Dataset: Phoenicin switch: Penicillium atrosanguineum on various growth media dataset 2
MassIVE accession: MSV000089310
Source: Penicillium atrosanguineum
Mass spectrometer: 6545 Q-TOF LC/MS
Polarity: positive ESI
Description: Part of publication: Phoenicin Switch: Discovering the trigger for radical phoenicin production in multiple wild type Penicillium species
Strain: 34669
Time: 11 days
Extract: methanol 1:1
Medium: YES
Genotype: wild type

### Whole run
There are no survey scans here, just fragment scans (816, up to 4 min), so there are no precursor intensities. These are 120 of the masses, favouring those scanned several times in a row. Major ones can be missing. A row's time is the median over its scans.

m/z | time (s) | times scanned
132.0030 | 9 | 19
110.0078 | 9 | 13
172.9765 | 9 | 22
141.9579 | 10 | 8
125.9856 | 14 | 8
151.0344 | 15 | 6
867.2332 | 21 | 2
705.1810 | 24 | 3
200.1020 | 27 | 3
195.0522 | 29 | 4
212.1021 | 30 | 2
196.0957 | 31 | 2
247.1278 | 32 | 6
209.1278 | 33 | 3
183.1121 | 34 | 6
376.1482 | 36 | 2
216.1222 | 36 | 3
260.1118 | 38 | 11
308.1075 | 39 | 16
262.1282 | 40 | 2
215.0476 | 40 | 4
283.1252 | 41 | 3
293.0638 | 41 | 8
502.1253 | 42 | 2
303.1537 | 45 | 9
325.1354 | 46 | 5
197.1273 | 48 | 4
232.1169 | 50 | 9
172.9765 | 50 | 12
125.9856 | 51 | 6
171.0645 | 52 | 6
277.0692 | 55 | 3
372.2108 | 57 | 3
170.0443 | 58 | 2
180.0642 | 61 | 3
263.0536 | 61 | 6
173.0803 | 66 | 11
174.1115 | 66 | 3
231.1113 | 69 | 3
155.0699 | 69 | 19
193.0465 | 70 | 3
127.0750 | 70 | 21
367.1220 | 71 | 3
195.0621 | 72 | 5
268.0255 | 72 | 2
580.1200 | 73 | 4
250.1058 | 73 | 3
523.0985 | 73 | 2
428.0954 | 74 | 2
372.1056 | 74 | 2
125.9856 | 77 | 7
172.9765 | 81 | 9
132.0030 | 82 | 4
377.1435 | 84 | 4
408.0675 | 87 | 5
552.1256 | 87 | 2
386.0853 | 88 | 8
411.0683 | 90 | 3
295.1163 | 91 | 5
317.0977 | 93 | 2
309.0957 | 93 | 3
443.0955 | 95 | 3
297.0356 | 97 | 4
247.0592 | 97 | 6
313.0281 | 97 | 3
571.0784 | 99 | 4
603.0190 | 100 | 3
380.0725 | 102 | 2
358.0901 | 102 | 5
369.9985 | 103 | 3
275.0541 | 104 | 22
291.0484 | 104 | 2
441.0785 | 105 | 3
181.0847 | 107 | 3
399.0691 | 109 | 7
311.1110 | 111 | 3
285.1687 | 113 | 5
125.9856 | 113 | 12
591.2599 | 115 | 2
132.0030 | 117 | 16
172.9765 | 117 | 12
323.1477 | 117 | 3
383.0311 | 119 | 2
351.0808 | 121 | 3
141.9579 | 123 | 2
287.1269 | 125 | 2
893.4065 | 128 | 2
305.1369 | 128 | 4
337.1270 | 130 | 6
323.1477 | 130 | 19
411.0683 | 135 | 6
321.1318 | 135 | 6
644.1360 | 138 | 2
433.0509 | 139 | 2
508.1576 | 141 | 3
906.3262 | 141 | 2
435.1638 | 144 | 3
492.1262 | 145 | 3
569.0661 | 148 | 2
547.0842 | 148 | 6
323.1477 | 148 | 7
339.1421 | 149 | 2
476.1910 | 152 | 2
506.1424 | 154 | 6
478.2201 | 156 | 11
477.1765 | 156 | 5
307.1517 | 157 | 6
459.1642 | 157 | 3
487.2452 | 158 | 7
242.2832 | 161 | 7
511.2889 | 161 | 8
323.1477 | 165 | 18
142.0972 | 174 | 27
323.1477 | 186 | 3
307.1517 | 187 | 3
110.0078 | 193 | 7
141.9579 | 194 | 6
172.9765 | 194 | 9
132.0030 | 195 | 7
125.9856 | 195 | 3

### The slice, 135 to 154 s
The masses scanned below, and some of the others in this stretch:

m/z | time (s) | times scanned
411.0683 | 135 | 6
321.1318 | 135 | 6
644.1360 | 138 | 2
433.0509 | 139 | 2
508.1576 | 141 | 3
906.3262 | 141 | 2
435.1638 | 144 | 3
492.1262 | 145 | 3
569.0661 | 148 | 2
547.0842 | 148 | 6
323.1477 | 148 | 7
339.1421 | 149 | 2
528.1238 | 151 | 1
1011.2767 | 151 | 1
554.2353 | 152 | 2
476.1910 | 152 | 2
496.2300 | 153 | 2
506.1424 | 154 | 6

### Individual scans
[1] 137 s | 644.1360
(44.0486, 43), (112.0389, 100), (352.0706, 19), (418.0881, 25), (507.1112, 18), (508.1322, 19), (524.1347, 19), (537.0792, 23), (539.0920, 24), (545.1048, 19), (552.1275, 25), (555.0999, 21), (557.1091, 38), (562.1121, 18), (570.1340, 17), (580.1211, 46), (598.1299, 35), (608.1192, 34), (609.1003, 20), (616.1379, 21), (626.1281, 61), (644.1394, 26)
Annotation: Neutral losses: H2O to 626.1281, 2 H2O to 608.1192, CH2O2 to 598.1299, CH2O2 + H2O to 580.1211. Low-mass fragments fit 44.0486 C2H6N+. Candidate ion formulas, none certain: C33H26NO13+, score 0.43. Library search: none.

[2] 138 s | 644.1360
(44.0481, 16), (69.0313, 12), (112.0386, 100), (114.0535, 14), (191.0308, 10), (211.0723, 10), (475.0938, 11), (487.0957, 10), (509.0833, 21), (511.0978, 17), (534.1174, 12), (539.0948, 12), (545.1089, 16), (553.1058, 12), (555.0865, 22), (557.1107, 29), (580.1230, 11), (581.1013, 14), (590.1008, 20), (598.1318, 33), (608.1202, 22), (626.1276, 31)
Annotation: Neutral losses: H2O to 626.1276, CH2O2 to 598.1318, 3 H2O to 590.1008, CH2O2 + H2O to 580.1230. Low-mass fragments fit 44.0481 C2H6N+. Candidate ion formulas, none certain: C33H26NO13+, score 0.44. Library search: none.

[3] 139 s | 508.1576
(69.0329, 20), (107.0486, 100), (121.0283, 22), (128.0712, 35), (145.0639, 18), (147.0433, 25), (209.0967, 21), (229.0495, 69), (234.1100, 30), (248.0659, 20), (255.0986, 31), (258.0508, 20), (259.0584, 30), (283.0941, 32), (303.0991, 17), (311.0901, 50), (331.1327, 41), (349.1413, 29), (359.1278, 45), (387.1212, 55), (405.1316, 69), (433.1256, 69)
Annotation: Likely metal adduct ion. (p = 0.57)

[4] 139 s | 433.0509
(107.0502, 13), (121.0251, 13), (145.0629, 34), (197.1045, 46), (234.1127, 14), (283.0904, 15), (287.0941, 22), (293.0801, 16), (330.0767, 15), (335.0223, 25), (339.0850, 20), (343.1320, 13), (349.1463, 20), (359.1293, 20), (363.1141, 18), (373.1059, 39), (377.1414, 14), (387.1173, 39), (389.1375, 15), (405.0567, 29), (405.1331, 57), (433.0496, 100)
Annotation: Ion formula probably C21H14NaO9+. This ion alone may not settle the call.

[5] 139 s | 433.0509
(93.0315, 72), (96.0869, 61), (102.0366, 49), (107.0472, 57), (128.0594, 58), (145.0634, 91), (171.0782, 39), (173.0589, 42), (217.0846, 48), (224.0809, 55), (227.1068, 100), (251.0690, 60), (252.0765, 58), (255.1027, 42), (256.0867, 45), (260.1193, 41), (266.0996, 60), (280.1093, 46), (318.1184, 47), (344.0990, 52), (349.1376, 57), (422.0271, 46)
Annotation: Composition C21H14NaO9+; not identified further. This ion alone may not settle the call. Much of the strong signal is not assigned to this ion.

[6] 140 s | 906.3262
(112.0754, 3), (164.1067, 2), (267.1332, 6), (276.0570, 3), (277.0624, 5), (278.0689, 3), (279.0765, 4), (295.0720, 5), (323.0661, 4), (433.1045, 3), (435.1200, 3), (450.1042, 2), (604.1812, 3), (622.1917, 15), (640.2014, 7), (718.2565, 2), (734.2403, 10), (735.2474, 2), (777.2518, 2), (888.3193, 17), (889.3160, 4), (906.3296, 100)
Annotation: Neutral losses: H2O to 888.3193. No formula scored well. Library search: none.

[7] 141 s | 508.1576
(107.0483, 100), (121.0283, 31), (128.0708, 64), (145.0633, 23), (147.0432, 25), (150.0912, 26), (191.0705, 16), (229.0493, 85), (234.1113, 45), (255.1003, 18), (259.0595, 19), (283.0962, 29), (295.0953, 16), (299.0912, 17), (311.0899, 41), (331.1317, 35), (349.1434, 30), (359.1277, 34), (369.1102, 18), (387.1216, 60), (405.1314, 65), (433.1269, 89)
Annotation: Likely metal adduct ion. (p = 0.57)

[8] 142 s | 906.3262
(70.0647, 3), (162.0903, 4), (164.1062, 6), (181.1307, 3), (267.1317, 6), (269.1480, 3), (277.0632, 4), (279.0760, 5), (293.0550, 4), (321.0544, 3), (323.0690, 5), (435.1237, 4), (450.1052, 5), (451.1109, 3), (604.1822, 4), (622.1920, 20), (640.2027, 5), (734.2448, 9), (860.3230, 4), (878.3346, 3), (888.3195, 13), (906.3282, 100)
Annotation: Neutral losses: H2O to 888.3195, CO to 878.3346, CH2O2 to 860.3230. Low-mass fragments fit 70.0647 C4H8N+. No formula scored well. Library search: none.

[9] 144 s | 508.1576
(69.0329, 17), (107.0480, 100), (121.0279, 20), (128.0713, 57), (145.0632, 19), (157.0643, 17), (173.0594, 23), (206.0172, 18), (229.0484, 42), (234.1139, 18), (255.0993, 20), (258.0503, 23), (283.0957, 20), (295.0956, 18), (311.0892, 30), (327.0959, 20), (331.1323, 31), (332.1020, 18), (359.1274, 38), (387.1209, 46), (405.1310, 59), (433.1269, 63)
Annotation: Ion formula probably C27H26NO9+. (p = 0.54).
Fragment ions: 69.0329 C4H5O+; 107.0480 C7H7O+; 121.0279 C7H5O2+; 128.0713 C6H10NO2+; 145.0632 C10H9O+; 157.0643 C11H9O+; 173.0594 C11H9O2+; 229.0484 C13H9O4+; 234.1139 C13H16NO3+; 255.0993 C16H15O3+; 283.0957 C17H15O4+; 295.0956 C18H15O4+; 311.0892 C18H15O5+ loss of C9H11NO4; 331.1323 C22H19O3+ loss of C5H7NO6; 359.1274 C23H19O4+ loss of C4H7NO5; 387.1209 C24H19O5+ loss of C3H7NO4; 405.1310 C24H21O6+ loss of C3H5NO3; 433.1269 C25H21O7+ loss of C2H5NO2

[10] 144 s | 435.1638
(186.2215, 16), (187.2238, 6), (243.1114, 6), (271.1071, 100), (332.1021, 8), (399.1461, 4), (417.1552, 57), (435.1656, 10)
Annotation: Neutral formula C23H22N4O5 ([M+H]+); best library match Tryptoquivaline Q, SMILES CC1(C)NC2N(C1=O)c1ccccc1C2(O)CC(C(=O)O)n1cnc2ccccc2c1=O.
Fragment ions: 243.1114 C14H15N2O2+ loss of C9H8N2O3; 271.1071 C15H15N2O3+ loss of C8H8N2O2; 332.1021 C19H14N3O3+ loss of C4H9NO2; 399.1461 C23H19N4O3+ loss of 2 H2O; 417.1552 C23H21N4O4+ loss of H2O; 435.1656 C23H23N4O5+ precursor

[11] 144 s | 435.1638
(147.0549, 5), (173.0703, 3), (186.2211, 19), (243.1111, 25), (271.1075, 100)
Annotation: Level 3: C23H22N4O5 | [M+H]+ | Tryptoquivaline Q or isomer | c1cccc2c(=O)n(C(CC3(O)c4ccccc4N4C(=O)C(C)(C)NC43)C(=O)O)cnc12.
Fragment ions: 147.0549 C8H7N2O+; 173.0703 C10H9N2O+; 243.1111 C14H15N2O2+ loss of C9H8N2O3; 271.1075 C15H15N2O3+ loss of C8H8N2O2

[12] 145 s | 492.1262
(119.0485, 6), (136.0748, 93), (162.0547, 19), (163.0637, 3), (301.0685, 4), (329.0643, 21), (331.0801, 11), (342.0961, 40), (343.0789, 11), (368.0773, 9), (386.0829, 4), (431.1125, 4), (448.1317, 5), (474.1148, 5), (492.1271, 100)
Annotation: Candidate ion formulas, none certain: C26H22NO9+, score 0.50; C21H22N3O11+, score 0.23; C30H22NO4S+, score 0.11. If right, neutral C26H21NO9, [M+H]+. If C26H22NO9+: peaks explained: 474.1148 C26H20NO8+, 431.1125 C25H19O7+, 386.0829 C19H16NO8+, 368.0773 C19H14NO7+, 343.0789 C18H15O7+, 342.0961 C18H16NO6+, 331.0801 C17H15O7+, 329.0643 C17H13O7+, 301.0685 C16H13O6+, 162.0547 C9H8NO2+, 136.0748 C8H10NO+, 119.0485 C8H7O+. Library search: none.

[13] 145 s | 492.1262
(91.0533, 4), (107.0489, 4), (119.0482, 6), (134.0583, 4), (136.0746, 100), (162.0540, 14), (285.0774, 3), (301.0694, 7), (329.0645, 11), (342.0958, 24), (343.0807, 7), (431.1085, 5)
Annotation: Candidate ion formulas, none certain: C26H22NO9+, score 0.18; C21H22N3O11+, score 0.12; C30H22NO4S+, score 0.09. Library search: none.

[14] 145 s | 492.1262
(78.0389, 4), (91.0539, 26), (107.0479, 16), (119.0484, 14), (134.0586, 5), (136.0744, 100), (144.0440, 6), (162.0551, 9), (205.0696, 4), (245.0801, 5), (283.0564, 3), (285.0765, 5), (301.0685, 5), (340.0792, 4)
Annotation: Ion formula probably C26H22NO9+. (p = 0.54).
Fragment ions: 91.0539 C7H7+; 107.0479 C7H7O+; 119.0484 C8H7O+; 134.0586 C8H8NO+; 136.0744 C8H10NO+; 144.0440 C9H6NO+; 162.0551 C9H8NO2+; 245.0801 C14H13O4+; 285.0765 C16H13O5+; 301.0685 C16H13O6+ loss of C10H9NO3; 340.0792 C18H14NO6+ loss of C8H8O3

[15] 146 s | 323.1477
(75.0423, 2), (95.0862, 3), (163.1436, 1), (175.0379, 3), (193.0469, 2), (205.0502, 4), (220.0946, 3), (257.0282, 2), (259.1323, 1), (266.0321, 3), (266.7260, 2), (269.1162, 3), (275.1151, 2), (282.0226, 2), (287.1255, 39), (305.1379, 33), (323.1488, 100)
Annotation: C17H23O6+; most likely C17H22O6 as [M+H]+. No structure assigned. (p = 0.85).
Fragment ions: 75.0423 C3H7O2+; 95.0862 C7H11+; 175.0379 C10H7O3+ loss of C7H16O3; 193.0469 C10H9O4+ loss of C7H14O2; 205.0502 C11H9O4+ loss of C6H14O2; 269.1162 C17H17O3+ loss of 3 H2O; 287.1255 C17H19O4+ loss of 2 H2O; 305.1379 C17H21O5+ loss of H2O; 323.1488 C17H23O6+ precursor

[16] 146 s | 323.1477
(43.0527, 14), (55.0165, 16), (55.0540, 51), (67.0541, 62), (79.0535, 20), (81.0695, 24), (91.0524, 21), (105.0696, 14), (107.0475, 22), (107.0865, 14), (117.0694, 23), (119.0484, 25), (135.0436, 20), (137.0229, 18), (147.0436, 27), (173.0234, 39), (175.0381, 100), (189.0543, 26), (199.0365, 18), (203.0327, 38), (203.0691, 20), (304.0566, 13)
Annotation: Likely metal adduct ion. (p = 0.61)

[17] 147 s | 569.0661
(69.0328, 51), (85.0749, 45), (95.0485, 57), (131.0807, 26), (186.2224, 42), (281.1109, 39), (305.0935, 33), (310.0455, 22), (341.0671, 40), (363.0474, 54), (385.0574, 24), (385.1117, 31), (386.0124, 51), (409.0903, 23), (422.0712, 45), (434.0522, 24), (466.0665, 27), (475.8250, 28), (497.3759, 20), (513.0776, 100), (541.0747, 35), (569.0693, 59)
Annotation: Neutral losses: CO to 541.0747. Low-mass fragments fit 85.0749 C4H9N2+. No formula scored well. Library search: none.

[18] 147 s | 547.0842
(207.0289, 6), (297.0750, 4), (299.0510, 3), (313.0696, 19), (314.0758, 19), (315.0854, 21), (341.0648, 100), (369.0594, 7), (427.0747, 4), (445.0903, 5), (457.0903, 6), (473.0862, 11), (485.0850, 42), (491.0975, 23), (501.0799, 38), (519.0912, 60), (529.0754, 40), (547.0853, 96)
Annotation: C28H19O12+; most likely C28H18O12 as [M+H]+. No structure assigned. (p = 0.96).
Fragment ions: 207.0289 C10H7O5+; 313.0696 C17H13O6+; 341.0648 C18H13O7+; 369.0594 C19H13O8+ loss of C9H6O4; 445.0903 C25H17O8+ loss of C3H2O4; 457.0903 C26H17O8+ loss of C2H2O4; 473.0862 C26H17O9+ loss of C2H2O3; 485.0850 C27H17O9+ loss of CH2O3; 491.0975 C26H19O10+ loss of C2O2; 501.0799 C27H17O10+ loss of CH2O2; 519.0912 C27H19O11+ loss of CO; 529.0754 C28H17O11+ loss of H2O; 547.0853 C28H19O12+ precursor
Possible structures for C28H18O12 [M+H]+ (probability): CC1Cc2cc(O)c3c(c2C(=O)O1)C(=O)C(O)=C(C1=C(O)C(=O)c2c(c(O)cc4c2C(=O)OC(C)C4)C1=O)C3=O 0.21; Bisnorxanthomegnin, CC1Cc2cc3c(c(O)c2C(=O)O1)C(O)=C(C1=C(O)c2c(cc4c(c2O)C(=O)OC(C)C4)C(=O)C1=O)C(=O)C3=O 0.16; O=C1C=C(O)C(=C2C(=O)C(c3c(O)cc(O)c(-c4cc(O)cc(O)c4)c3O)=C2O)C(O)=C1c1cc(O)cc(O)c1 0.09; none of these 0.54

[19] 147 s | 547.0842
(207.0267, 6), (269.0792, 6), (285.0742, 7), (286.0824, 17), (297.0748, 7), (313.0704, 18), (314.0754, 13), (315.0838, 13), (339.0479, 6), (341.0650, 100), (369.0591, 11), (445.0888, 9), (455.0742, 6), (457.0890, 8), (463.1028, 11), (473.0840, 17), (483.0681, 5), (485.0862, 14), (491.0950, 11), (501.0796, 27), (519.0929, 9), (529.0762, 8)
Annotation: C28H19O12+; most likely C28H18O12 as [M+H]+. No structure assigned. (p = 0.99).
Fragment ions: 207.0267 C10H7O5+; 269.0792 C16H13O4+; 285.0742 C16H13O5+; 297.0748 C17H13O5+; 313.0704 C17H13O6+; 339.0479 C18H11O7+; 341.0650 C18H13O7+; 369.0591 C19H13O8+ loss of C9H6O4; 445.0888 C25H17O8+ loss of C3H2O4; 455.0742 C26H15O8+ loss of C2H4O4; 457.0890 C26H17O8+ loss of C2H2O4; 463.1028 C25H19O9+ loss of C3O3; 473.0840 C26H17O9+ loss of C2H2O3; 483.0681 C27H15O9+ loss of CH2O2 + H2O; 485.0862 C27H17O9+ loss of CH2O3; 491.0950 C26H19O10+ loss of C2O2; 501.0796 C27H17O10+ loss of CH2O2; 519.0929 C27H19O11+ loss of CO; 529.0762 C28H17O11+ loss of H2O

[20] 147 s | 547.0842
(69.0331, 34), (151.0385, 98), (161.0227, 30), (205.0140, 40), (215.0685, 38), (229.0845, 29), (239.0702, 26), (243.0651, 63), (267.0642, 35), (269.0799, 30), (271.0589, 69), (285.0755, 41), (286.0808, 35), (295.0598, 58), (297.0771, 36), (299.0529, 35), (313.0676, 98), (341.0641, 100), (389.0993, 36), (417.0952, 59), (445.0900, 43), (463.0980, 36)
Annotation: C28H19O12+; most likely C28H18O12 as [M+H]+. No structure assigned. This scan alone may not settle the call. (p = 0.92).
Fragment ions: 69.0331 C4H5O+; 151.0385 C8H7O3+; 161.0227 C9H5O3+; 215.0685 C13H11O3+; 239.0702 C15H11O3+; 243.0651 C14H11O4+; 267.0642 C16H11O4+; 269.0799 C16H13O4+; 271.0589 C15H11O5+; 285.0755 C16H13O5+; 295.0598 C17H11O5+; 297.0771 C17H13O5+; 299.0529 C16H11O6+; 341.0641 C18H13O7+; 417.0952 C24H17O7+ loss of C4H2O5; 445.0900 C25H17O8+ loss of C3H2O4; 463.0980 C25H19O9+ loss of C3O3

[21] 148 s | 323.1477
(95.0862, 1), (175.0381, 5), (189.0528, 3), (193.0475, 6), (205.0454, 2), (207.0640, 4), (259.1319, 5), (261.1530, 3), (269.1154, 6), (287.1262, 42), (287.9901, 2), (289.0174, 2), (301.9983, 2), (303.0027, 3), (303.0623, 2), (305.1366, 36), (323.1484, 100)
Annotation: C17H23O6+; most likely C17H22O6 as [M+H]+. No structure assigned. (p = 0.86).
Fragment ions: 175.0381 C10H7O3+ loss of C7H16O3; 189.0528 C11H9O3+ loss of C6H14O3; 193.0475 C10H9O4+ loss of C7H14O2; 207.0640 C11H11O4+ loss of C6H12O2; 259.1319 C16H19O3+ loss of CH2O2 + H2O; 269.1154 C17H17O3+ loss of 3 H2O; 287.1262 C17H19O4+ loss of 2 H2O; 305.1366 C17H21O5+ loss of H2O; 323.1484 C17H23O6+ precursor

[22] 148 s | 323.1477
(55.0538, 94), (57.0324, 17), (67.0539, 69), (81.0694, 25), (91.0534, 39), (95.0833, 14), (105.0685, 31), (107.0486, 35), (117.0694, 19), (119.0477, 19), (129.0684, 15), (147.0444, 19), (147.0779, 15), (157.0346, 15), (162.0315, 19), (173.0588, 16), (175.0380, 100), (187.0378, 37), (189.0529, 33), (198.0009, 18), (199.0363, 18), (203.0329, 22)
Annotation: Likely metal adduct ion. (p = 0.61)

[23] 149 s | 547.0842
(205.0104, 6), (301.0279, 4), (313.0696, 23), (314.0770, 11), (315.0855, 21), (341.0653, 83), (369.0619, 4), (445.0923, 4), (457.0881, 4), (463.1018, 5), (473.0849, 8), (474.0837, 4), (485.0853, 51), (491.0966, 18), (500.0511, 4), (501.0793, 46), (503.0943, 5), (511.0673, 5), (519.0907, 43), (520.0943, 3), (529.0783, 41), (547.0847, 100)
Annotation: C28H19O12+; most likely C28H18O12 as [M+H]+. No structure assigned. (p = 0.96).
Fragment ions: 313.0696 C17H13O6+; 341.0653 C18H13O7+; 369.0619 C19H13O8+ loss of C9H6O4; 445.0923 C25H17O8+ loss of C3H2O4; 457.0881 C26H17O8+ loss of C2H2O4; 463.1018 C25H19O9+ loss of C3O3; 473.0849 C26H17O9+ loss of C2H2O3; 485.0853 C27H17O9+ loss of CH2O3; 491.0966 C26H19O10+ loss of C2O2; 501.0793 C27H17O10+ loss of CH2O2; 503.0943 C27H19O10+ loss of CO2; 511.0673 C28H15O10+ loss of 2 H2O; 519.0907 C27H19O11+ loss of CO; 529.0783 C28H17O11+ loss of H2O; 547.0847 C28H19O12+ precursor
Possible structures for C28H18O12 [M+H]+ (probability): CC1Cc2cc(O)c3c(c2C(=O)O1)C(=O)C(O)=C(C1=C(O)C(=O)c2c(c(O)cc4c2C(=O)OC(C)C4)C1=O)C3=O 0.21; Bisnorxanthomegnin, CC1Cc2cc3c(c(O)c2C(=O)O1)C(O)=C(C1=C(O)c2c(cc4c(c2O)C(=O)OC(C)C4)C(=O)C1=O)C(=O)C3=O 0.16; O=C1C=C(O)C(=C2C(=O)C(c3c(O)cc(O)c(-c4cc(O)cc(O)c4)c3O)=C2O)C(O)=C1c1cc(O)cc(O)c1 0.09; none of these 0.54

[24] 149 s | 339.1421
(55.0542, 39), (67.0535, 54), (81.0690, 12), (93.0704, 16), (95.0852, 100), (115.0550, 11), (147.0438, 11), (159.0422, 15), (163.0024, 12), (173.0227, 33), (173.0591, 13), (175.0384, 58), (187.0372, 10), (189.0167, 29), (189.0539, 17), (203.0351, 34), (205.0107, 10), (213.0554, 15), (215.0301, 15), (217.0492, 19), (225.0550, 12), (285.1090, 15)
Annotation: C17H23O7+; most likely C17H22O7 as [M+H]+. No structure assigned. (p = 0.89).
Fragment ions: 55.0542 C4H7+; 67.0535 C5H7+; 81.0690 C6H9+; 93.0704 C7H9+; 95.0852 C7H11+; 115.0550 C9H7+; 147.0438 C9H7O2+ loss of C8H16O5; 159.0422 C10H7O2+ loss of C7H16O5; 173.0591 C11H9O2+ loss of C6H14O5; 175.0384 C10H7O3+ loss of C7H16O4; 189.0539 C11H9O3+ loss of C6H14O4; 225.0550 C14H9O3+; 285.1090 C17H17O4+ loss of 3 H2O

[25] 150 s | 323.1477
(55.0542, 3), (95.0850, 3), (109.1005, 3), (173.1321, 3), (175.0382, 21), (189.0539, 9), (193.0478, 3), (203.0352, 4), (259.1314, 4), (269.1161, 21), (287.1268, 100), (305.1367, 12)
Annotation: C17H23O6+; most likely C17H22O6 as [M+H]+. No structure assigned. (p = 0.92).
Fragment ions: 175.0382 C10H7O3+ loss of C7H16O3; 189.0539 C11H9O3+ loss of C6H14O3; 259.1314 C16H19O3+ loss of CH2O2 + H2O; 269.1161 C17H17O3+ loss of 3 H2O; 287.1268 C17H19O4+ loss of 2 H2O; 305.1367 C17H21O5+ loss of H2O

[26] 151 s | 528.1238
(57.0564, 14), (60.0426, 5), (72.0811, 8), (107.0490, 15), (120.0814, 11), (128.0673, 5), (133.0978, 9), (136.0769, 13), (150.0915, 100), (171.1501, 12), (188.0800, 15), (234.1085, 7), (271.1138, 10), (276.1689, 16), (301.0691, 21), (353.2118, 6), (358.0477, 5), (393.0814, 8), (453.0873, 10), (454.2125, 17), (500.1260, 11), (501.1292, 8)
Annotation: Neutral losses: CO to 500.1260. Low-mass fragments fit 72.0811 C4H10N+, 60.0426 C2H6NO+. No formula scored well. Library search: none.

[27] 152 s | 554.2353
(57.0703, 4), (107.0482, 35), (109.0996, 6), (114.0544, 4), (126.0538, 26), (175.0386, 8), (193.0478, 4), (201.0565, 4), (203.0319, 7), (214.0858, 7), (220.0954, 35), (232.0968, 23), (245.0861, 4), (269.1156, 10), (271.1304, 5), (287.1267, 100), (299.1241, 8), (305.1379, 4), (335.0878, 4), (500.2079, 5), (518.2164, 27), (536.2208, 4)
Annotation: Neutral losses: 2 H2O to 518.2164. Candidate ion formulas, none certain: C30H36NO9+, score 0.50; C28H37NNaO9+, score 0.13. If C30H36NO9+: assigned product ions: 518.2164 C30H32NO7+, 500.2079 C30H30NO6+, 305.1379 C17H21O5+, 299.1241 C18H19O4+, 287.1267 C17H19O4+, 271.1304 C17H19O3+, 269.1156 C17H17O3+, 232.0968 C13H14NO3+, 220.0954 C12H14NO3+, 214.0858 C13H12NO2+, 203.0319 C11H7O4+, 175.0386 C10H7O3+, 126.0538 C6H8NO2+, 114.0544 C5H8NO2+, 109.0996 C8H13+, 107.0482 C7H7O+. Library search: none.

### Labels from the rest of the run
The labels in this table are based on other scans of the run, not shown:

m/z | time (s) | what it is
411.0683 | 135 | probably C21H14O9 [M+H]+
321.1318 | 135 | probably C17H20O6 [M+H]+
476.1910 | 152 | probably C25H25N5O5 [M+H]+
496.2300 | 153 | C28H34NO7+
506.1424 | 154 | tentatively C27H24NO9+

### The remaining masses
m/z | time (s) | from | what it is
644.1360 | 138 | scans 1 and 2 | unknown
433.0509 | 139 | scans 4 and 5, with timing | probably [M+Na]+ of the molecule that gives 411.0683 (C21H14O9)
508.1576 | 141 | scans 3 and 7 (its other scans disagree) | probably a metal adduct ion
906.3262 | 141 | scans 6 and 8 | unknown
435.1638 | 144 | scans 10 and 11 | putatively Tryptoquivaline Q, C23H22N4O5 [M+H]+
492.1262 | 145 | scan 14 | tentatively C26H22NO9+
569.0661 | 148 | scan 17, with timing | probably [M+Na]+ of the molecule that gives 547.0842 (C28H18O12)
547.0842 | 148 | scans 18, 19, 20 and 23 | probably C28H18O12 [M+H]+
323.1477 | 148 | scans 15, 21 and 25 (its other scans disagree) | probably C17H22O6 [M+H]+
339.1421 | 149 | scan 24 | probably C17H22O7 [M+H]+
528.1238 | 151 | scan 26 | unknown
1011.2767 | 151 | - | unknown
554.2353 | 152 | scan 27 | unknown

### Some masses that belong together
- At 135 s, 2 masses probably come from one molecule, C21H14O9: 411.0683 [M+H]+ and 433.0509 [M+Na]+.
- At 148 s, 2 masses probably come from one molecule, C28H18O12: 547.0842 [M+H]+ and 569.0661 [M+Na]+.